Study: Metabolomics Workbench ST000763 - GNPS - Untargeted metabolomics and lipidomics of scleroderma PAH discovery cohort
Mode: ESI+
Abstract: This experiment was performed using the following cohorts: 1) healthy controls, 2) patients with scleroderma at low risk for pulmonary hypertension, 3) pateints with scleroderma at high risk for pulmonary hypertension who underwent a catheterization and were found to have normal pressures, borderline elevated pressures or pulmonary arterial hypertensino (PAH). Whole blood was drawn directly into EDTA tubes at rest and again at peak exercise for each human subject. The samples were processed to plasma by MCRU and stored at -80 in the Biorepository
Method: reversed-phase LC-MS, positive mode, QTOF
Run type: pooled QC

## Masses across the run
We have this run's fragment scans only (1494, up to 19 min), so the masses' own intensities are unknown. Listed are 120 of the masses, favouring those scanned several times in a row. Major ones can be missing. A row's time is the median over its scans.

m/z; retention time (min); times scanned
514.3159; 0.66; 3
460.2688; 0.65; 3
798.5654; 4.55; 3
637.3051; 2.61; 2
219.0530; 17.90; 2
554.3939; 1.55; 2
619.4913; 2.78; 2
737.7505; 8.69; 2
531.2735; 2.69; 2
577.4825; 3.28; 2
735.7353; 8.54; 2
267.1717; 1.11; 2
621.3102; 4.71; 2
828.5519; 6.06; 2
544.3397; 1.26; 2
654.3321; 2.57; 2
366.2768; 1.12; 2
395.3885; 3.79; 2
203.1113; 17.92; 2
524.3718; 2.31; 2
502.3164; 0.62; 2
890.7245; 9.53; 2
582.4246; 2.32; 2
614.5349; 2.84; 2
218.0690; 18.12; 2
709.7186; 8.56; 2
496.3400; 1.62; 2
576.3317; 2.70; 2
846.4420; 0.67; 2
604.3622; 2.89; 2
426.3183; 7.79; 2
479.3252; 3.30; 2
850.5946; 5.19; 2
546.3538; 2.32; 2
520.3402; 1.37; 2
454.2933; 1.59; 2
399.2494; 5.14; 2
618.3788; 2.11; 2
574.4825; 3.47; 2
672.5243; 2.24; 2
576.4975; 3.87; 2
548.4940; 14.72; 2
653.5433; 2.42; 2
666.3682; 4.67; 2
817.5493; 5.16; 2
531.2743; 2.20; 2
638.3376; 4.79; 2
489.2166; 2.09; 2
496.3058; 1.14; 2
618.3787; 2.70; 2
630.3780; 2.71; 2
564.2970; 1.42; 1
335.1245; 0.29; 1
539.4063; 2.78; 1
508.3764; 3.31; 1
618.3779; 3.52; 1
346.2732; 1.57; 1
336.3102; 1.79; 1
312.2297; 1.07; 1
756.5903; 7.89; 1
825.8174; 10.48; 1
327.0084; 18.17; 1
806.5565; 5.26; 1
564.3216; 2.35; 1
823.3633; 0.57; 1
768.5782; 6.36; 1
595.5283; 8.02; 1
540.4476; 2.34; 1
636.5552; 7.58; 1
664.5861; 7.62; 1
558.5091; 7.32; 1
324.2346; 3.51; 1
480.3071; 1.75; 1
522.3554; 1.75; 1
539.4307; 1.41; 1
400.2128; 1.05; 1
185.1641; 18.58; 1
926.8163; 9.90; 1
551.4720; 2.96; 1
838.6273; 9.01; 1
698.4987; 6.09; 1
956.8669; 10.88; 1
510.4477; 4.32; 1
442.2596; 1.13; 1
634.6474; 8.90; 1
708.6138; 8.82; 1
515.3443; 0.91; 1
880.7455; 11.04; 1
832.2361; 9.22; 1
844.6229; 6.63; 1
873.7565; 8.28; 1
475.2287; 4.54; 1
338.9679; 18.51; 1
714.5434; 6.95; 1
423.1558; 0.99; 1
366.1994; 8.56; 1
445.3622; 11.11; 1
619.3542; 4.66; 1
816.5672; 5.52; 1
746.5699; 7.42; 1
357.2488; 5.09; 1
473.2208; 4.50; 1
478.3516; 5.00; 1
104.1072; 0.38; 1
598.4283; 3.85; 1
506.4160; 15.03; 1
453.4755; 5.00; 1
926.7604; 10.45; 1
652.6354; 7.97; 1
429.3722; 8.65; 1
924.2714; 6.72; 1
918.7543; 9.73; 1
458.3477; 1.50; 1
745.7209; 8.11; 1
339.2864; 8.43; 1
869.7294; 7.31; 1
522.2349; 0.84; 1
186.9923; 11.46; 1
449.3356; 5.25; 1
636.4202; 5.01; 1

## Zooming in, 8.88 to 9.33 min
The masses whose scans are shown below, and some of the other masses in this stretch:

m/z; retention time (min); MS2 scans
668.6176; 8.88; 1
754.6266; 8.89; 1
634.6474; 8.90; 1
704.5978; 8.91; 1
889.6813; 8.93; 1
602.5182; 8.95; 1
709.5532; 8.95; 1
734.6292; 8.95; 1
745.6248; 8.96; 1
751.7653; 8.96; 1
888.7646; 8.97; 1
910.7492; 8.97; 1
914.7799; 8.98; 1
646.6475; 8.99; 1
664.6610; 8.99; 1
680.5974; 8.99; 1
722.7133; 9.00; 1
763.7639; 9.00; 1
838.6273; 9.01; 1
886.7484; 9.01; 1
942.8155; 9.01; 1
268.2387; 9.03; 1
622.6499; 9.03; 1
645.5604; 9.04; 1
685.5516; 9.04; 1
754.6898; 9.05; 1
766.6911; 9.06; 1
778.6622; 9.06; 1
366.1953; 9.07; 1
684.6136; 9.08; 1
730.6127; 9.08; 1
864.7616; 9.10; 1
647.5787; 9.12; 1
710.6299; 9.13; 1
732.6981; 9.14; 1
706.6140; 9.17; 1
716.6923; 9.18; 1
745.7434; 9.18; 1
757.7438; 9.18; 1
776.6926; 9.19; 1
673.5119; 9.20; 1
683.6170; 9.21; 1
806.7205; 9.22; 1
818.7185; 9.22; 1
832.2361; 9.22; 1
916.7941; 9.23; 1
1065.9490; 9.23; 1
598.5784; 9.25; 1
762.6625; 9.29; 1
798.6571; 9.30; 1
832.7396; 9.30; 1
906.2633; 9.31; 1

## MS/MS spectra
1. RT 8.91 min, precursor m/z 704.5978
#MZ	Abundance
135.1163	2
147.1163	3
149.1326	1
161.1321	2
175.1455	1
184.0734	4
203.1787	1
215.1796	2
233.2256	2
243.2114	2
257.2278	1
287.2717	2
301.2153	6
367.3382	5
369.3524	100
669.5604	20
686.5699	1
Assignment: [M+NH4]+ of CE 20:5;O, C47H74O3.
Peaks: 301.2153 = C20H29O2+; 367.3382 = C27H43+; 369.3524 = C27H45+; 669.5604 = C47H73O2+

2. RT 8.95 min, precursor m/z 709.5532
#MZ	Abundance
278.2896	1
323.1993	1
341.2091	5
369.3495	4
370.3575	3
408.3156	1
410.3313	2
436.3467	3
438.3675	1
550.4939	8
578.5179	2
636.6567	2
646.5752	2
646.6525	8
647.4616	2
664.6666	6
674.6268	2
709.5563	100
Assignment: Elutes with scan 1, and the two masses fit one molecule, C47H74O3, as [M+NH4]+ there and [M+Na]+ here. The ion is then C47H74NaO3+.

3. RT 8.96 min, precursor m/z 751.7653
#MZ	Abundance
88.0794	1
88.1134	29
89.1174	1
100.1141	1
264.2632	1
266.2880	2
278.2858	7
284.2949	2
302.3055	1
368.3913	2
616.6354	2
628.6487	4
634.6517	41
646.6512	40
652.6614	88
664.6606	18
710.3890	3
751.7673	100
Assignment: Formula candidates: C48H99N2O3+, score 0.34. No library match.

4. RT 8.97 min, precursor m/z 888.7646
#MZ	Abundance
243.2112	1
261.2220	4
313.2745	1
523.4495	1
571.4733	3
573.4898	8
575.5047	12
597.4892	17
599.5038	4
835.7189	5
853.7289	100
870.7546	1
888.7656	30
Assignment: Ion C55H102NO7+, likely [M+NH4]+ of C55H98O7; structure open. Likely class: Glycerolipids.
Peaks: 573.4898 = C37H65O4+; 575.5047 = C37H67O4+; 599.5038 = C39H67O4+; 835.7189 = C55H95O5+; 853.7289 = C55H97O6+; 888.7656 = precursor

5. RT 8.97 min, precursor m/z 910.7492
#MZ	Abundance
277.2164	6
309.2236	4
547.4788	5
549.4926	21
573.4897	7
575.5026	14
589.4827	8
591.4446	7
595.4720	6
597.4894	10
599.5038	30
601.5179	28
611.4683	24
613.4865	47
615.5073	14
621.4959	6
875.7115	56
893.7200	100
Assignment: Composition C55H101NNaO7+; not identified further. Another ion of the same compound would help confirm this.
Peaks: 277.2164 = C18H29O2+; 595.4720 = C37H64NaO4+; 611.4683 = C37H64NaO5+; 613.4865 = C39H65O5+; 893.7200 = C55H98NaO7+

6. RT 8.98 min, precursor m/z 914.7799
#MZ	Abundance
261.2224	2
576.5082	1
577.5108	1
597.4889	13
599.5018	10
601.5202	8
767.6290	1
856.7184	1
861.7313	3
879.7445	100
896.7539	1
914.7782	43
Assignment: Best ion formula, uncertain: C57H104NO7+.
Peaks: 597.4889 = C39H65O4+; 599.5018 = C39H67O4+; 601.5202 = C39H69O4+; 879.7445 = C57H99O6+; 914.7782 = precursor

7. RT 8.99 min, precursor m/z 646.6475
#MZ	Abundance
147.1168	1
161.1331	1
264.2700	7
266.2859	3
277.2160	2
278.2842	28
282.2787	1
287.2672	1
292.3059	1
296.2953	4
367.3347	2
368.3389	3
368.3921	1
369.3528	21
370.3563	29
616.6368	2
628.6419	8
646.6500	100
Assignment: Composition C43H84NO2+; not identified further.

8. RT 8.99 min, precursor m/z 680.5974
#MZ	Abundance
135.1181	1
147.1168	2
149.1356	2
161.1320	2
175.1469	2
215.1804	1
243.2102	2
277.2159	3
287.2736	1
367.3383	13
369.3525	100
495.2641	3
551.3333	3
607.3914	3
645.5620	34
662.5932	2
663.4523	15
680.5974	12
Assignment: Ion C45H78NO3+, likely [M+NH4]+ of C45H74O3; structure open. Likely class: Steroids and steroid derivatives.
Peaks: 367.3383 = C27H43+; 369.3525 = C27H45+; 645.5620 = C45H73O2+; 680.5974 = precursor

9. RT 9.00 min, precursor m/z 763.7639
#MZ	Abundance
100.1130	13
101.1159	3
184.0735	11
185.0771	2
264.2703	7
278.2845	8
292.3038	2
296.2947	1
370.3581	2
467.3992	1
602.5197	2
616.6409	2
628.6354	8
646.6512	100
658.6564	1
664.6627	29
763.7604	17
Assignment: Ion C49H99N2O3+, likely [M+NH4]+ of C49H95NO3; structure open.
Peaks: 100.1130 = C6H14N+; 264.2703 = C18H34N+; 278.2845 = C19H36N+; 646.6512 = C43H84NO2+; 664.6627 = C43H86NO3+; 763.7604 = precursor

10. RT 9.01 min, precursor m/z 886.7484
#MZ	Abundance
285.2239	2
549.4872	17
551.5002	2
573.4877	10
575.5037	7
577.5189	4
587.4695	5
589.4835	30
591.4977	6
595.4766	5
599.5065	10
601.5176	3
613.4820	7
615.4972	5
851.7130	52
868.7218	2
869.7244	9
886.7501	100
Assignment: Best ion formula, uncertain: C55H100NO7+.
Peaks: 549.4872 = C35H65O4+; 573.4877 = C37H65O4+; 575.5037 = C37H67O4+; 577.5189 = C37H69O4+; 587.4695 = C37H63O5+; 589.4835 = C37H65O5+; 591.4977 = C37H67O5+; 599.5065 = C39H67O4+; 601.5176 = C39H69O4+; 613.4820 = C39H65O5+; 615.4972 = C39H67O5+; 851.7130 = C55H95O6+; 869.7244 = C55H97O7+; 886.7501 = precursor

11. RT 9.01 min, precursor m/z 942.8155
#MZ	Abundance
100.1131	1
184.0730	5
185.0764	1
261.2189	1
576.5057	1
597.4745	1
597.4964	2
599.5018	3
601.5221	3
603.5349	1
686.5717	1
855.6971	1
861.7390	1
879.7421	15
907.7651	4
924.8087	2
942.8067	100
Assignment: Neutral losses: H2O to 924.8087. Small ions: 100.1131 C6H14N+. No formula scored well. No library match.

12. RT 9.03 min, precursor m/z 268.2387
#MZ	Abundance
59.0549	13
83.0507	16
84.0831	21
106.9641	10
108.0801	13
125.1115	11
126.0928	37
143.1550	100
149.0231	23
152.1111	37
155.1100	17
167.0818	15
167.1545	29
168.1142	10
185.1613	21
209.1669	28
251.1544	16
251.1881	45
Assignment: Small ions: 167.1545 C10H19N2+, 143.1550 C8H19N2+, 108.0801 C7H10N+. No formula scored well. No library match.

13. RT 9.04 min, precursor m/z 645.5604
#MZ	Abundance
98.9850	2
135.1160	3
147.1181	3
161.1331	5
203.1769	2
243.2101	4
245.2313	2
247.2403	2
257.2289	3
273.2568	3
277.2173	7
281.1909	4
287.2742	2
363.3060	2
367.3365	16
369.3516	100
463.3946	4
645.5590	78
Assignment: Comes out with scan 8, and the two masses fit one molecule, C45H74O3, as [M+NH4]+ there and [M+H-H2O]+ here. Going by this scan only: A weak lead: CE 18:4, C45H72O2, [M+H]+.
Peaks: 161.1331 = C12H17+; 277.2173 = C18H29O2+; 281.1909 = C20H25O+; 367.3365 = C27H43+; 369.3516 = C27H45+; 645.5590 = precursor

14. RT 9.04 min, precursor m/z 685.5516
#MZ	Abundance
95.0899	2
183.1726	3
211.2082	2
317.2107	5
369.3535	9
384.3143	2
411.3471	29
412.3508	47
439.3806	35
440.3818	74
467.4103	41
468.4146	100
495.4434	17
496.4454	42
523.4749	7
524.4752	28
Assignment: Appears at about the same time as scan 8, and together they fit one molecule, C45H74O3, as [M+NH4]+ there and [M+Na]+ here. That would make the ion C45H74NaO3+.

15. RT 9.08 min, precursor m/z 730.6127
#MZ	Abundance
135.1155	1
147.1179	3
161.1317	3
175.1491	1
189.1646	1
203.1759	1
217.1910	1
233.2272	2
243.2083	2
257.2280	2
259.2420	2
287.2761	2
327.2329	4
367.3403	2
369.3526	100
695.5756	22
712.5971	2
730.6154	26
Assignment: Probably CE 22:6;O, C49H76O3, as [M+NH4]+.
Peaks: 369.3526 = C27H45+; 695.5756 = C49H75O2+; 730.6154 = precursor

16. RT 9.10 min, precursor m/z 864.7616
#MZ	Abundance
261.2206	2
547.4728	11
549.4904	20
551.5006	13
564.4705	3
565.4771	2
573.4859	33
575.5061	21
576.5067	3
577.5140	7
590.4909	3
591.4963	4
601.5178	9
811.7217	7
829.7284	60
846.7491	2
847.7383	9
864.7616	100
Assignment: Ion C53H102NO7+, likely [M+NH4]+ of C53H98O7; structure open. Likely class: Glycerolipids.
Peaks: 547.4728 = C35H63O4+; 549.4904 = C35H65O4+; 575.5061 = C37H67O4+; 591.4963 = C37H67O5+; 811.7217 = C53H95O5+; 829.7284 = C53H97O6+; 847.7383 = C53H99O7+; 864.7616 = precursor

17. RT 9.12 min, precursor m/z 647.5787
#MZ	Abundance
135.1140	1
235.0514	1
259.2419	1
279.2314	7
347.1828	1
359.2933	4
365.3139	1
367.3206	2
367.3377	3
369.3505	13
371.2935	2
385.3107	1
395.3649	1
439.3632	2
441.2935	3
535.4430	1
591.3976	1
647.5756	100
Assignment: Probably CE 18:3, C45H74O2, as [M+H]+.
Peaks: 259.2419 = C19H31+; 279.2314 = C18H31O2+; 359.2933 = C24H39O2+; 367.3377 = C27H43+; 369.3505 = C27H45+; 371.2935 = C25H39O2+; 385.3107 = C26H41O2+; 647.5756 = precursor

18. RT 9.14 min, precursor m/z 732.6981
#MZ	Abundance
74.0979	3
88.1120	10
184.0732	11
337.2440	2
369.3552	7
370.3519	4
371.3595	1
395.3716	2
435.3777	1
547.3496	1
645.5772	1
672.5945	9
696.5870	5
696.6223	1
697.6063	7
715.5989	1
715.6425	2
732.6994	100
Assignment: Small ions: 88.1120 C5H14N+. No formula scored well. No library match.

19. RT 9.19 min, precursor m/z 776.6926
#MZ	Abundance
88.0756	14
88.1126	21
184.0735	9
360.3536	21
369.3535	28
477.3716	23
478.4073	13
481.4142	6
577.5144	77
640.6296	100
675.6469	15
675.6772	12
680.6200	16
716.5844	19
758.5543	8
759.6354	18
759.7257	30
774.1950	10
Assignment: Small ions: 88.1126 C5H14N+, 88.0756 C4H10NO+. No formula scored well. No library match.

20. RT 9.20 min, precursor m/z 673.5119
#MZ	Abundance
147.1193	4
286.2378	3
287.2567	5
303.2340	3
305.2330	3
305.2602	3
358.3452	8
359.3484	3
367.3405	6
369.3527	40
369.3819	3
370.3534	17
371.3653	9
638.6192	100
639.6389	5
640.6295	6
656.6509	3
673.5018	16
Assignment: Reads as inorganic or metal-containing ion. A better scan would help confirm this.

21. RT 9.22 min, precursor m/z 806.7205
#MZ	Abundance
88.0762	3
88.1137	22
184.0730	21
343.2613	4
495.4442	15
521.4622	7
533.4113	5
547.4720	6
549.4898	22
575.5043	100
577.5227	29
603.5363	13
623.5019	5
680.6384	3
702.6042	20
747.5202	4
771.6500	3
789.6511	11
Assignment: Composition C50H96NO6+; not identified further. Likely class: Glycerolipids.
Peaks: 495.4442 = C31H59O4+; 547.4720 = C35H63O4+; 549.4898 = C35H65O4+; 575.5043 = C37H67O4+; 577.5227 = C37H69O4+; 603.5363 = C39H71O4+

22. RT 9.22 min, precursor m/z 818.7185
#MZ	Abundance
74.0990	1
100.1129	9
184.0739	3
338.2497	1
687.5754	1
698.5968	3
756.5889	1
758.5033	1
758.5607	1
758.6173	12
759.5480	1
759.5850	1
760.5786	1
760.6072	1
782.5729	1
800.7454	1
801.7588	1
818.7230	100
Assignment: Best ion formula, uncertain: C51H96NO6+. A better scan would help confirm this.

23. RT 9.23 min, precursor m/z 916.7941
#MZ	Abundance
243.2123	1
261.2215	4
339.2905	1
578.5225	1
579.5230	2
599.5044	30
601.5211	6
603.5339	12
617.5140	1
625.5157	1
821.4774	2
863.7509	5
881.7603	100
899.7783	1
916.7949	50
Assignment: Best ion formula, uncertain: C57H106NO7+.
Peaks: 599.5044 = C39H67O4+; 601.5211 = C39H69O4+; 603.5339 = C39H71O4+; 863.7509 = C57H99O5+; 881.7603 = C57H101O6+; 916.7949 = precursor

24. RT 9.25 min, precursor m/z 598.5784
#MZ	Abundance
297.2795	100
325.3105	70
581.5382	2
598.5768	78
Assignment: Ion C37H76NO4+, likely [M+NH4]+ of C37H72O4; structure open. Likely class: Fatty Acyls.
Peaks: 297.2795 = C19H37O2+; 325.3105 = C21H41O2+; 598.5768 = precursor
Candidates for C37H72O4 [M+NH4]+, with the chance of each: 2-hexadecanoyloxypropyl octadecanoate, CCCCCCCCCCCCCCCCCC(=O)OCC(C)OC(=O)CCCCCCCCCCCCCCC: 0.18; 1-hexadecanoyloxypropan-2-yl octadecanoate, CCCCCCCCCCCCCCCCCC(=O)OC(C)COC(=O)CCCCCCCCCCCCCCC: 0.18; 3-hexadecanoyloxypropyl octadecanoate, CCCCCCCCCCCCCCCCCC(=O)OCCCOC(=O)CCCCCCCCCCCCCCC: 0.04; none of these: 0.60

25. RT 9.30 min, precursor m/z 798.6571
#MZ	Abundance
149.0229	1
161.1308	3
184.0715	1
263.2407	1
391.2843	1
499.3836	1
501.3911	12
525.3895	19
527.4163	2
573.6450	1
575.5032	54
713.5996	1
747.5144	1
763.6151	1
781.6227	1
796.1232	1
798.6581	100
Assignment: Best ion formula, uncertain: C48H89NNaO6+. Another ion of the same compound would help confirm this.
Peaks: 501.3911 = C30H54NaO4+; 525.3895 = C32H54NaO4+; 798.6581 = precursor

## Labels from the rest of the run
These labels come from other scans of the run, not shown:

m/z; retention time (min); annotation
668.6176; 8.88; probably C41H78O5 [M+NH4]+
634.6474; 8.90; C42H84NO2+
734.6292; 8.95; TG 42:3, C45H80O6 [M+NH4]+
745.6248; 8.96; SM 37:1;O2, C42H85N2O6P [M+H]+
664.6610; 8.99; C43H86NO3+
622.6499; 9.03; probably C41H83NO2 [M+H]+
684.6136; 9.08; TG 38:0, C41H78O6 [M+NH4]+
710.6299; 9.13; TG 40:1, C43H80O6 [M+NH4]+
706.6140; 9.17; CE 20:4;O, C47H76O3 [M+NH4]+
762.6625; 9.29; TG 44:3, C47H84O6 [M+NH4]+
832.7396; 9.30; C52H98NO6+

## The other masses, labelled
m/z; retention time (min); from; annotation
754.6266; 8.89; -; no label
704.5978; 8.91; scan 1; CE 20:5;O, C47H74O3 [M+NH4]+
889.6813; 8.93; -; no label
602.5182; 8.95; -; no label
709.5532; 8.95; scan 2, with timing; probably [M+Na]+ of the molecule that gives 704.5978 (CE 20:5;O)
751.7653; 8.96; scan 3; no label
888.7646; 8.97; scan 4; probably C55H98O7 [M+NH4]+
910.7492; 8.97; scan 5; probably C55H101NNaO7+
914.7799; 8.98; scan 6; tentatively C57H104NO7+
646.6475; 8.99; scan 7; probably C43H84NO2+
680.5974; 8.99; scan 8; probably C45H74O3 [M+NH4]+
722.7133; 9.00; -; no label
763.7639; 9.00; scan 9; probably C49H95NO3 [M+NH4]+
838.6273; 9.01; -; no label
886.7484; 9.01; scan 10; tentatively C55H100NO7+
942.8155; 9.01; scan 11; no label
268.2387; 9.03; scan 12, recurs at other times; no label (perhaps background, or a peak's tail)
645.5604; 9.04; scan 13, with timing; tentatively CE 18:4, C45H72O2 [M+H]+, though it may just be [M+H-H2O]+ of the molecule that gives 680.5974 (C45H74O3)
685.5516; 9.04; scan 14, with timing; probably [M+Na]+ of the molecule that gives 680.5974 (C45H74O3)
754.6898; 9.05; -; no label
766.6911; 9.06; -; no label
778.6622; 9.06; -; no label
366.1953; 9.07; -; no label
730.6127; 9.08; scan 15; likely CE 22:6;O, C49H76O3 [M+NH4]+
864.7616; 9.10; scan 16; probably C53H98O7 [M+NH4]+
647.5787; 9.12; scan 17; likely CE 18:3, C45H74O2 [M+H]+
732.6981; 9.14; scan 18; no label
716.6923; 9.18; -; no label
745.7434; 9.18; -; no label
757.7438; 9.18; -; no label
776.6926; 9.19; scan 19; no label
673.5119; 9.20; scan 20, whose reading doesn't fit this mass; no label
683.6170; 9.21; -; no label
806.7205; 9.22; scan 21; C50H96NO6+
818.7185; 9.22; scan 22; tentatively C51H96NO6+
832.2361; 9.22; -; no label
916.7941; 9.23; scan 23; tentatively C57H106NO7+
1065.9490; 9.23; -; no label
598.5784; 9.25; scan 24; probably C37H72O4 [M+NH4]+
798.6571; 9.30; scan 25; tentatively C48H89NNaO6+
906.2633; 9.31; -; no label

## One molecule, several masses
- At 8.91 min, 2 masses probably come from one molecule, CE 20:5;O (C47H74O3): 704.5978 [M+NH4]+ and 709.5532 [M+Na]+.
- At 8.99 min, 2 masses probably come from one molecule, C45H74O3: 680.5974 [M+NH4]+ and 685.5516 [M+Na]+.